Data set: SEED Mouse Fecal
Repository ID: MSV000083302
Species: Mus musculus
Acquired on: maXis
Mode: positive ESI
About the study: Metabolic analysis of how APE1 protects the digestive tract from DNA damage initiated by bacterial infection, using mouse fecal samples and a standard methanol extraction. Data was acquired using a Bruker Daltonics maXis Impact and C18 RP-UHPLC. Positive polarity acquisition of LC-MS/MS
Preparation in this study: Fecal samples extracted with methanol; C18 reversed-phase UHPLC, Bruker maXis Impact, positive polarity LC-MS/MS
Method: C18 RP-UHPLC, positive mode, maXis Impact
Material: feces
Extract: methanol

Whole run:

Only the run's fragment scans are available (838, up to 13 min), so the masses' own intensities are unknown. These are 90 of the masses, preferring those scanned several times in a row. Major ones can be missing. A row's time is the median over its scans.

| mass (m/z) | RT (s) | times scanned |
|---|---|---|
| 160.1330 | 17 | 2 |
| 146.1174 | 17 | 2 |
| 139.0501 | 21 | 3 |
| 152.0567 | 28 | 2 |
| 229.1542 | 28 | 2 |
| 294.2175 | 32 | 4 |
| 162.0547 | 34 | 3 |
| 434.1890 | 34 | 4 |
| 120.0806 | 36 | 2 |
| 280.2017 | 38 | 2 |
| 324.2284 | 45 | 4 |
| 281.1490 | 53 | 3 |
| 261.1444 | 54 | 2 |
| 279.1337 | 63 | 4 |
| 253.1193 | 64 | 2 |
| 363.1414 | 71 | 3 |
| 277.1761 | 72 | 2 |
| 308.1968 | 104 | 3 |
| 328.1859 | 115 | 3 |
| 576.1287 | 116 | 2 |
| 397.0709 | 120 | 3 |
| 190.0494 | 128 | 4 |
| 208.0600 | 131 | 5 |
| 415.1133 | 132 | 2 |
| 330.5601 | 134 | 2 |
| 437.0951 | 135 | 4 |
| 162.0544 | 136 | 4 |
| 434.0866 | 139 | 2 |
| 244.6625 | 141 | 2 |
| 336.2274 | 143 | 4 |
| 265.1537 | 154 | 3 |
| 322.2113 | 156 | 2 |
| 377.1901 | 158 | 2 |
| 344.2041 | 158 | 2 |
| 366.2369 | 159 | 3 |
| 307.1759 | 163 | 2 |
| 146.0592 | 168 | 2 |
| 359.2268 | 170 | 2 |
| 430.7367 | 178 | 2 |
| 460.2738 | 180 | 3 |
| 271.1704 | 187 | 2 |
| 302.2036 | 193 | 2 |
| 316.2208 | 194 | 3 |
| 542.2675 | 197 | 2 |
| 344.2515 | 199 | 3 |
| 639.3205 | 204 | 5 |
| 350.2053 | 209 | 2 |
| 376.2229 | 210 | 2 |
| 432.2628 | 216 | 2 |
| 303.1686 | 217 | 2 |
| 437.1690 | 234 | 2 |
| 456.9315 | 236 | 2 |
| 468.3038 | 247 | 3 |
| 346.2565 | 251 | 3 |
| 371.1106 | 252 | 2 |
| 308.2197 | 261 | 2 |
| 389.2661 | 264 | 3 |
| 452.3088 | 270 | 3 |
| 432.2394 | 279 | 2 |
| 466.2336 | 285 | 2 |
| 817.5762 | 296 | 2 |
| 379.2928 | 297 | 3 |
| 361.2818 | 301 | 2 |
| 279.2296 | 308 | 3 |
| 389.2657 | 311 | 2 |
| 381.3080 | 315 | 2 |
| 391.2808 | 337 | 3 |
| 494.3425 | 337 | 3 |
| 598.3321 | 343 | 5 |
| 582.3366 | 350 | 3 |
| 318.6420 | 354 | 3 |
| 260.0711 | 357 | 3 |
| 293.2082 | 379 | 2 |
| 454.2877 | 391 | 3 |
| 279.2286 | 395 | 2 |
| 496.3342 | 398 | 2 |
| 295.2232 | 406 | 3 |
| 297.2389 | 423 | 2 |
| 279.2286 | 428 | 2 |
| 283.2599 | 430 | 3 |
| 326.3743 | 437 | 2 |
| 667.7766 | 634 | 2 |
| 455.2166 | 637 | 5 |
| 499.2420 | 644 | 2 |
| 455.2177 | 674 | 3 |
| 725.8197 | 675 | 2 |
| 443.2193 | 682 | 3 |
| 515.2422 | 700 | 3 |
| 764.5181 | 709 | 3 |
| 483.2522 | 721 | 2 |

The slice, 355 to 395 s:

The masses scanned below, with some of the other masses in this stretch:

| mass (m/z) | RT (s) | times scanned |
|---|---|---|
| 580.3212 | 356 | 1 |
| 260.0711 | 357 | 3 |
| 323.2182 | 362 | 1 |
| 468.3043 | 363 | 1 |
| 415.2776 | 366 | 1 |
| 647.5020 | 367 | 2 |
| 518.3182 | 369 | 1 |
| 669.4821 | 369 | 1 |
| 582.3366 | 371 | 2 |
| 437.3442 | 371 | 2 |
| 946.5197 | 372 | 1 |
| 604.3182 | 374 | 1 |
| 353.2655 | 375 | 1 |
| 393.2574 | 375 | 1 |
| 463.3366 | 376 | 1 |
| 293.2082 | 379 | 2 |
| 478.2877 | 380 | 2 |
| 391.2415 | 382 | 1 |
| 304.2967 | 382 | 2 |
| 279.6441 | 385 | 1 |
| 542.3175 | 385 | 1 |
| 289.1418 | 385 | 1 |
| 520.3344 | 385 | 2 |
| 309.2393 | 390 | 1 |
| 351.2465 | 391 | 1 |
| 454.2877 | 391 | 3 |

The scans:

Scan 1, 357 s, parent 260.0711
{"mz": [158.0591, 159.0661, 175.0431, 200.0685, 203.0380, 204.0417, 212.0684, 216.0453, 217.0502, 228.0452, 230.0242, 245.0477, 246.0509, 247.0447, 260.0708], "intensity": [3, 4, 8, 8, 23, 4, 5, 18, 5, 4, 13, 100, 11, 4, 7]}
Ion C14H14NO2S+, likely [M+H]+ of C14H13NO2S; structure open. Estimated probability 0.88.
Peaks: 260.0708 precursor | 230.0242 C12H8NO2S+ (C2H6 lost) | 228.0452 C13H10NOS+ (CH4O lost) | 216.0453 C12H10NOS+ (C2H4O lost) | 212.0684 C13H10NO2+ (CH4S lost) | 200.0685 C12H10NO2+ (C2H4S lost)

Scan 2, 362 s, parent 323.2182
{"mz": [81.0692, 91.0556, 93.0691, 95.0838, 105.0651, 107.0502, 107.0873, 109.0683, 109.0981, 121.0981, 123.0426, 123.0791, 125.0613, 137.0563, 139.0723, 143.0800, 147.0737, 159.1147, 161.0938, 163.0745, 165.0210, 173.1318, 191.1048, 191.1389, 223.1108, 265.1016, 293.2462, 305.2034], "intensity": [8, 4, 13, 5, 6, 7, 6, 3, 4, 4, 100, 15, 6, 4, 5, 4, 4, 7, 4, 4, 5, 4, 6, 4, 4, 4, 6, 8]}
Ion C19H31O4+, likely [M+H]+ of C19H30O4; structure open. Estimated probability 0.78.
Peaks: 191.1048 C12H15O2+ | 163.0745 C10H11O2+ | 159.1147 C12H15+ | 123.0791 C8H11O+ | 123.0426 C7H7O2+ | 107.0502 C7H7O+ | 95.0838 C7H11+ | 93.0691 C7H9+ | 91.0556 C7H7+ | 81.0692 C6H9+

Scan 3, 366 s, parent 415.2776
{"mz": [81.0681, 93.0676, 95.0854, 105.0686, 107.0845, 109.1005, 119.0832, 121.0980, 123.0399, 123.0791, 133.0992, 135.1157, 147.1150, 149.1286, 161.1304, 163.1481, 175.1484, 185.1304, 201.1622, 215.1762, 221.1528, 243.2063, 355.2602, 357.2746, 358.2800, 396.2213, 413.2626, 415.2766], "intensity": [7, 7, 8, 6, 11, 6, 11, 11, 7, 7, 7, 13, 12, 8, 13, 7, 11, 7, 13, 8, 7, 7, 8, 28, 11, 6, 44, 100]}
Composition C24H40NaO4+; not identified further. Estimated probability 0.97. Class: Steroids and steroid derivatives. This scan alone may not settle the call.
Peaks: 415.2766 precursor | 221.1528 C14H21O2+ | 175.1484 C13H19+ | 163.1481 C12H19+ | 135.1157 C10H15+ | 123.0399 C5H8NaO2+ | 109.1005 C8H13+ | 107.0845 C8H11+ | 95.0854 C7H11+

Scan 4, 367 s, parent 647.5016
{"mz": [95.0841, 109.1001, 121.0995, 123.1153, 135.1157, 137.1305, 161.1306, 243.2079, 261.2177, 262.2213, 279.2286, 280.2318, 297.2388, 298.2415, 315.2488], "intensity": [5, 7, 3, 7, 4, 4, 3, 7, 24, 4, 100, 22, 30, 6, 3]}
Ion formula probably C36H71O9+. This scan alone may not settle the call. Estimated probability 0.68.
Peaks: 297.2388 C18H33O3+ | 279.2286 C18H31O2+ | 261.2177 C18H29O+ | 243.2079 C18H27+ | 137.1305 C10H17+ | 123.1153 C9H15+ | 109.1001 C8H13+ | 95.0841 C7H11+
Ranked candidates for C36H70O9 [M+H]+: O=C(O)CCCCCCCC(O)C(O)CCCCCCCCOC(=O)CCCCCCCC(O)C(O)CCCCCCCCO, p=10% | not listed, p=90%

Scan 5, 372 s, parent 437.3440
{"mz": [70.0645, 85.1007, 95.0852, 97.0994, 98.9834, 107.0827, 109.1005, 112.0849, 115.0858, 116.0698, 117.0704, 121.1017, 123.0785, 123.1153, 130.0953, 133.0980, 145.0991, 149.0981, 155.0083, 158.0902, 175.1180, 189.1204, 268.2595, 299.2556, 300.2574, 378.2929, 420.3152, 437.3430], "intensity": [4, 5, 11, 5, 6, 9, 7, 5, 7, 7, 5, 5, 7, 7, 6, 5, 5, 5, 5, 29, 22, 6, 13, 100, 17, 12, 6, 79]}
Ion C24H45N4O3+, likely [M+H]+ of C24H44N4O3; structure open. Estimated probability 0.92. Class: Carboxylic acids and derivatives.
Peaks: 437.3430 precursor | 420.3152 C24H42N3O3+ (NH3 lost) | 299.2556 C18H35O3+ | 268.2595 C17H34NO+ | 189.1204 C8H17N2O3+ | 175.1180 C6H15N4O2+ | 158.0902 C6H12N3O2+ | 145.0991 C11H13+ | 133.0980 C5H13N2O2+ | 130.0953 C5H12N3O+ | 123.1153 C9H15+ | 121.1017 C9H13+ | 117.0704 C9H9+ | 116.0698 C5H10NO2+ | 115.0858 C5H11N2O+ | 112.0849 C5H10N3+ | 109.1005 C8H13+ | 107.0827 C3H11N2O2+ | 97.0994 C7H13+ | 95.0852 C7H11+ | 85.1007 C6H13+ | 70.0645 C4H8N+

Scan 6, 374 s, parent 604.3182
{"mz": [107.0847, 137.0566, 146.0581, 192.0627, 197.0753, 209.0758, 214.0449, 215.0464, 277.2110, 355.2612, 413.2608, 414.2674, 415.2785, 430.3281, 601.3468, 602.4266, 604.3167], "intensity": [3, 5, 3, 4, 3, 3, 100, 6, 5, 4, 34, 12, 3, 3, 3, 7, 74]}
Ion C34H47NNaO7+, likely [M+Na]+ of C34H47NO7; structure open. This ion alone may not settle the call. Estimated probability 0.80.
Peaks: 604.3167 precursor | 413.2608 C24H38NaO4+ | 277.2110 C16H30NaO2+ | 214.0449 C10H9NNaO3+ | 137.0566 C6H10NaO2+

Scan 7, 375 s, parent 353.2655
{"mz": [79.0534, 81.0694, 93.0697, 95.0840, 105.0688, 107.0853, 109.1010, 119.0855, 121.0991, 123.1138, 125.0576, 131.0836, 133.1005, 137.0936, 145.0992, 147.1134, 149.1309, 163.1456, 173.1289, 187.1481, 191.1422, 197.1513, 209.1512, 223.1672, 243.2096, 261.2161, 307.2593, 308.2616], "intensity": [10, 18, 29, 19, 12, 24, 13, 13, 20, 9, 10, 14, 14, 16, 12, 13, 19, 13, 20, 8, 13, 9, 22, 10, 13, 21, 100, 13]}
Ion C21H37O4+, likely [M+H]+ of C21H36O4; structure open. Estimated probability 0.80.
Peaks: 307.2593 C20H35O2+ (CH2O2 lost) | 243.2096 C18H27+ | 223.1672 C14H23O2+ | 209.1512 C13H21O2+ | 197.1513 C12H21O2+ | 191.1422 C13H19O+ | 187.1481 C14H19+ | 163.1456 C12H19+ | 149.1309 C11H17+ | 145.0992 C11H13+ | 137.0936 C9H13O+ | 133.1005 C10H13+ | 131.0836 C10H11+ | 125.0576 C7H9O2+ | 121.0991 C9H13+ | 119.0855 C9H11+ | 109.1010 C8H13+ | 107.0853 C8H11+ | 105.0688 C8H9+ | 95.0840 C7H11+ | 93.0697 C7H9+ | 81.0694 C6H9+ | 79.0534 C6H7+

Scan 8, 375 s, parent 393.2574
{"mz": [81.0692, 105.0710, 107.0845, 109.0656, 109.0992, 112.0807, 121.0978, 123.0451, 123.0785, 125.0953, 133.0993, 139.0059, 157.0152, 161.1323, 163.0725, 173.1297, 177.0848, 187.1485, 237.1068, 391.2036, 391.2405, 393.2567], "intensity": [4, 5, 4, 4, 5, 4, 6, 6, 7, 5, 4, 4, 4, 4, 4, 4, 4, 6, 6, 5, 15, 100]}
Ion formula probably C21H38NaO5+. This scan alone may not settle the call. Estimated probability 0.77.
Peaks: 393.2567 precursor | 237.1068 C11H18NaO4+ | 187.1485 C14H19+ | 161.1323 C12H17+ | 125.0953 C8H13O+ | 123.0451 C7H7O2+ | 109.0656 C7H9O+ | 107.0845 C8H11+ | 105.0710 C8H9+ | 81.0692 C6H9+

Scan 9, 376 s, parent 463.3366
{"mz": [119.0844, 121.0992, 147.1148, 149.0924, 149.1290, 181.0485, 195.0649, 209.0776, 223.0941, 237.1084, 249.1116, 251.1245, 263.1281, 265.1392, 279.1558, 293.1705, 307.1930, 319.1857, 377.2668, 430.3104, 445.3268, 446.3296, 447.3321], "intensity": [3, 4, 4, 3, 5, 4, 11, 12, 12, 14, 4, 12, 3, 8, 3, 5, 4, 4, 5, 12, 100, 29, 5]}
Composition C28H47O5+; not identified further. This scan alone may not settle the call. Estimated probability 0.94.
Peaks: 445.3268 C28H45O4+ (H2O lost) | 377.2668 C23H37O4+ (C5H10O lost) | 293.1705 C17H25O4+ | 265.1392 C15H21O4+ | 251.1245 C14H19O4+ | 249.1116 C14H17O4+ | 237.1084 C13H17O4+ | 223.0941 C12H15O4+ | 209.0776 C11H13O4+ | 195.0649 C10H11O4+ | 181.0485 C9H9O4+ | 121.0992 C9H13+
Ranked candidates for C28H46O5 [M+H]+: CC(CCC(=O)OCC=CCO)C1CCC2C3CCC4CC(O)CCC4(C)C3CC(O)C12C, p=5% | Hippuristanol, CC1CC2(OC3CC4C5CCC6CC(O)CCC6(C)C5C(O)CC4(C)C3C2(C)O)OC1(C)C, p=3% | CC(CCC(=O)OCC=CCO)C1CCC2C3C(O)CC4CC(O)CCC4(C)C3CCC12C, p=3% | not listed, p=89%

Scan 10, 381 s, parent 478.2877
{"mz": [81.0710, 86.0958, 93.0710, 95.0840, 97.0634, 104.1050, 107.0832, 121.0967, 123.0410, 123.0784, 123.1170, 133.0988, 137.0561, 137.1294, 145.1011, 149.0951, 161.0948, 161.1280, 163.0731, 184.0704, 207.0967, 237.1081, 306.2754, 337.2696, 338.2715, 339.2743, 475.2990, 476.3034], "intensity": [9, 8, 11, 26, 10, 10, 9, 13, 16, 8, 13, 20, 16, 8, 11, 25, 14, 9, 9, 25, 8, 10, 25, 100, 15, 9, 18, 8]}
Ion formula probably C23H45NO7P+. Estimated probability 0.76. Class: Glycerophospholipids.
Peaks: 337.2696 C21H37O3+ | 306.2754 C20H36NO+ | 237.1081 C13H17O4+ | 184.0704 C5H15NO4P+ | 163.0731 C10H11O2+ | 161.0948 C11H13O+ | 149.0951 C10H13O+ | 145.1011 C11H13+ | 133.0988 C10H13+ | 123.1170 C9H15+ | 123.0784 C8H11O+ | 107.0832 C8H11+ | 104.1050 C5H14NO+ | 97.0634 C6H9O+ | 95.0840 C7H11+ | 93.0710 C7H9+ | 86.0958 C5H12N+ | 81.0710 C6H9+

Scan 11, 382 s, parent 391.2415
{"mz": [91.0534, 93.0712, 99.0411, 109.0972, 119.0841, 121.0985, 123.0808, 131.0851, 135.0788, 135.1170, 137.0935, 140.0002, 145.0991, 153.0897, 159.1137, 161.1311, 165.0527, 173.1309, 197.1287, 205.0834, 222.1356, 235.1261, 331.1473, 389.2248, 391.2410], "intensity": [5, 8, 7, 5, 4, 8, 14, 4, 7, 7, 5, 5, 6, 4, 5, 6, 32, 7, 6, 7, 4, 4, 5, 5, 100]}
Ion C21H36NaO5+, likely [M+Na]+ of C21H36O5; structure open. This scan alone may not settle the call. Estimated probability 0.76.
Peaks: 391.2410 precursor | 161.1311 C12H17+ | 153.0897 C9H13O2+ | 135.1170 C10H15+ | 131.0851 C10H11+ | 123.0808 C8H11O+ | 99.0411 C3H8NaO2+ | 93.0712 C7H9+ | 91.0534 C7H7+
Ranked candidates for C21H36O5 [M+Na]+: Beta-Cortol, CC12CCC(O)CC1CCC1C2C(O)CC2(C)C1CCC2(O)C(O)CO, p=12% | COC(=O)C=C(C)CCC1(O)C(C)CCC2C(C)(C)C(O)C(O)CC21C, p=4% | not listed, p=84%

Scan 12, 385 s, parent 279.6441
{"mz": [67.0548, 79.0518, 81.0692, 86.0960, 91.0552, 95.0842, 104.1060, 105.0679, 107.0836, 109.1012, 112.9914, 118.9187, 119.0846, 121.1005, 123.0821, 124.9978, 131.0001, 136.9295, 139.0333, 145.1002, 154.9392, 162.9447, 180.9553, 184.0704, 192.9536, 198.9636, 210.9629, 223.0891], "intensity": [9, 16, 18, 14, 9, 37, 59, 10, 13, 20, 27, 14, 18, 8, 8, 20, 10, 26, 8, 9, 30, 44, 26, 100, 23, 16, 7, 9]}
By mass alone: 67.0548 C5H7+.

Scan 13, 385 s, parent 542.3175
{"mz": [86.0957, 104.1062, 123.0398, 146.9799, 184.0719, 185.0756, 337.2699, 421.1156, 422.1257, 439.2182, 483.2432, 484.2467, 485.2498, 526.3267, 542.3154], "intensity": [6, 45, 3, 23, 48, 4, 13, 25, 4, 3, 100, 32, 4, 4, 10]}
Ion C26H50NNaO7P+, likely [M+Na]+ of C26H50NO7P; structure open. Estimated probability 0.95.
Peaks: 542.3154 precursor | 483.2432 C23H41NaO7P+ (C3H9N lost) | 146.9799 C2H5NaO4P+ | 104.1062 C5H14NO+ | 86.0957 C5H12N+

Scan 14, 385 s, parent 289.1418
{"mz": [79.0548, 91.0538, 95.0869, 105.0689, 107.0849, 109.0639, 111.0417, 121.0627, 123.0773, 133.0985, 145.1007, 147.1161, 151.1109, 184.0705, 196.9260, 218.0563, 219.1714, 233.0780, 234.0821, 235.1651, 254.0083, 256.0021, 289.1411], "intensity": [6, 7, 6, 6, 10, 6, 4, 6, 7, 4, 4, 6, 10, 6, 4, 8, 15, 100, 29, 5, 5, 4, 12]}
Losses from the precursor: C4H8 to 233.0780. Tentative formulas, best first: C17H21O4+, score 0.60. If right, neutral C17H20O4, [M+H]+. If C17H21O4+: peaks explained: 233.0780 C13H13O4+, 151.1109 C10H15O+, 147.1161 C11H15+, 145.1007 C11H13+, 121.0627 C8H9O+, 109.0639 C7H9O+, 107.0849 C8H11+, 105.0689 C8H9+, 91.0538 C7H7+, 79.0548 C6H7+.

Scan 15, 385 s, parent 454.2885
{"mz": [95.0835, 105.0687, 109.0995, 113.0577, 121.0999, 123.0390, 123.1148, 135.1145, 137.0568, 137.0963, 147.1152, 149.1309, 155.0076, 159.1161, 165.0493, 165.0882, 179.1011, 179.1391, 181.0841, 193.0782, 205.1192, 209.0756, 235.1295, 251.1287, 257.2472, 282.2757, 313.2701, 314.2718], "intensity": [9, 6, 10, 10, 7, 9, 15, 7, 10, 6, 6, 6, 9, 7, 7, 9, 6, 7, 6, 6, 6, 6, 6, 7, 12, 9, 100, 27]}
[M+H]+ of LPE 16:0, C21H44NO7P (rule-based lipid annotation).
Peaks: 313.2701 C19H37O3+ | 282.2757 C18H36NO+ | 257.2472 C16H33O2+ | 235.1295 C14H19O3+ | 205.1192 C13H17O2+ | 181.0841 C10H13O3+ | 165.0882 C10H13O2+ | 159.1161 C12H15+ | 149.1309 C11H17+ | 147.1152 C11H15+ | 137.0963 C9H13O+ | 135.1145 C10H15+ | 123.1148 C9H15+ | 121.0999 C9H13+ | 113.0577 C6H9O2+ | 109.0995 C8H13+ | 105.0687 C8H9+ | 95.0835 C7H11+

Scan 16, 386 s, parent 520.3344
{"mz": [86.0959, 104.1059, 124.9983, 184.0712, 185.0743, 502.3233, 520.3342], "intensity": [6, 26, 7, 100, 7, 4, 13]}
Elutes with scan 13, and the two masses fit one molecule, C26H50NO7P, as [M+Na]+ there and [M+H]+ here. Lipid: LPC 18:2 (C26H50NO7P, [M+H]+).
Peaks: 520.3342 precursor | 502.3233 C26H49NO6P+ (H2O lost) | 184.0712 C5H15NO4P+ | 124.9983 C2H6O4P+ | 104.1059 C5H14NO+ | 86.0959 C5H12N+

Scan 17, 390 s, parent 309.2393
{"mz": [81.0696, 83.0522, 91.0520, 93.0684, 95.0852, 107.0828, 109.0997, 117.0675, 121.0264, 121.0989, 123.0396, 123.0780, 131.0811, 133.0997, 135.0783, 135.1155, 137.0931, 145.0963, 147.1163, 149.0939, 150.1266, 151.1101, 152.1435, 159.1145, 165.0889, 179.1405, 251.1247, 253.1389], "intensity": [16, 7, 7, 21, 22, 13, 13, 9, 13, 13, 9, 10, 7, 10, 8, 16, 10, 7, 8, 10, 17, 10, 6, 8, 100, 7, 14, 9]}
Ion formula probably C19H33O3+. Estimated probability 0.79.
Peaks: 179.1405 C12H19O+ | 165.0889 C10H13O2+ | 159.1145 C12H15+ | 151.1101 C10H15O+ | 149.0939 C10H13O+ | 147.1163 C11H15+ | 135.1155 C10H15+ | 135.0783 C9H11O+ | 133.0997 C10H13+ | 123.0780 C8H11O+ | 121.0989 C9H13+ | 121.0264 C7H5O2+ | 117.0675 C9H9+ | 109.0997 C8H13+ | 95.0852 C7H11+ | 93.0684 C7H9+ | 91.0520 C7H7+ | 81.0696 C6H9+

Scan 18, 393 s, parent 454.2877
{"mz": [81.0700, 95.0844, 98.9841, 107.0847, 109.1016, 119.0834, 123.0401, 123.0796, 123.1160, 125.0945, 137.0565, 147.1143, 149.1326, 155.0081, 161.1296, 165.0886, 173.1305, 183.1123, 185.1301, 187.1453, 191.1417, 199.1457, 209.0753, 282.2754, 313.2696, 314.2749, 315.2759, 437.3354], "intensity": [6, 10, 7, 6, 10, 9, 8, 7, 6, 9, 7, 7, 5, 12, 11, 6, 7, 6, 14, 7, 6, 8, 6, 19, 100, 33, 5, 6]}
lysophosphatidylethanolamine; LPE 16:0; C21H44NO7P; [M+H]+.
Peaks: 313.2696 C19H37O3+ | 282.2754 C18H36NO+ | 199.1457 C15H19+ | 191.1417 C13H19O+ | 187.1453 C14H19+ | 185.1301 C14H17+ | 183.1123 C7H20O3P+ | 173.1305 C13H17+ | 165.0886 C10H13O2+ | 161.1296 C12H17+ | 155.0081 C3H8O5P+ | 149.1326 C11H17+ | 147.1143 C11H15+ | 125.0945 C8H13O+ | 123.1160 C9H15+ | 123.0796 C8H11O+ | 119.0834 C9H11+ | 109.1016 C8H13+ | 107.0847 C8H11+ | 98.9841 H4O4P+ | 95.0844 C7H11+ | 81.0700 C6H9+

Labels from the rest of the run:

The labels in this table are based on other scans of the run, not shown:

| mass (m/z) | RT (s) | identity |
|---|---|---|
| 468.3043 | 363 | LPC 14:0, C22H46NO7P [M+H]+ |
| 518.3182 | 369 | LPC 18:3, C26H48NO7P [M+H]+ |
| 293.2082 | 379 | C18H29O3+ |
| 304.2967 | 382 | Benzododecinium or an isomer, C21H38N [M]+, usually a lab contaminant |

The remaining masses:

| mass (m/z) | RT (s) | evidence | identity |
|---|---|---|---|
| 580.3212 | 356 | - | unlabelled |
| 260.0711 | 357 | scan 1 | probably C14H13NO2S [M+H]+ |
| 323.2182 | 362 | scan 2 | probably C19H30O4 [M+H]+ |
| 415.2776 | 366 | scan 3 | probably C24H40NaO4+ |
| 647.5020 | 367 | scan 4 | tentatively C36H71O9+ |
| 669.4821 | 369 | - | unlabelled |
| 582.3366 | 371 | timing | probably [M+H]+ of the molecule that gives 604.3182 (C34H47NO7) |
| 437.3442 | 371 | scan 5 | probably C24H44N4O3 [M+H]+ |
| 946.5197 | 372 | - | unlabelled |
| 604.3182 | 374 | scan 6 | probably C34H47NO7 [M+Na]+ |
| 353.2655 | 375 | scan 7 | probably C21H36O4 [M+H]+ |
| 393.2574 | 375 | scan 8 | tentatively C21H38NaO5+ |
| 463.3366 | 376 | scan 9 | probably C28H47O5+ |
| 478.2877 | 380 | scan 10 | tentatively C23H45NO7P+ |
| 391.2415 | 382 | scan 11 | probably C21H36O5 [M+Na]+ |
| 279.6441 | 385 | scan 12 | unlabelled |
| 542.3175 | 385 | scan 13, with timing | probably [M+Na]+ of the molecule that gives 520.3344 (LPC 18:2) |
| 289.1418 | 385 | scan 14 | unlabelled |
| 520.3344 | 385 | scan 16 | LPC 18:2, C26H50NO7P [M+H]+ |
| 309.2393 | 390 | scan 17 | tentatively C19H33O3+ |
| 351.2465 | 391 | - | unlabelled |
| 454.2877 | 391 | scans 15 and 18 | LPE 16:0, C21H44NO7P [M+H]+ |

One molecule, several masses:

- At 374 s, 2 masses probably come from one molecule, C34H47NO7: 604.3182 [M+Na]+ and 582.3366 [M+H]+.
- At 385 s, 2 masses probably come from one molecule, LPC 18:2 (C26H50NO7P): 520.3344 [M+H]+ and 542.3175 [M+Na]+.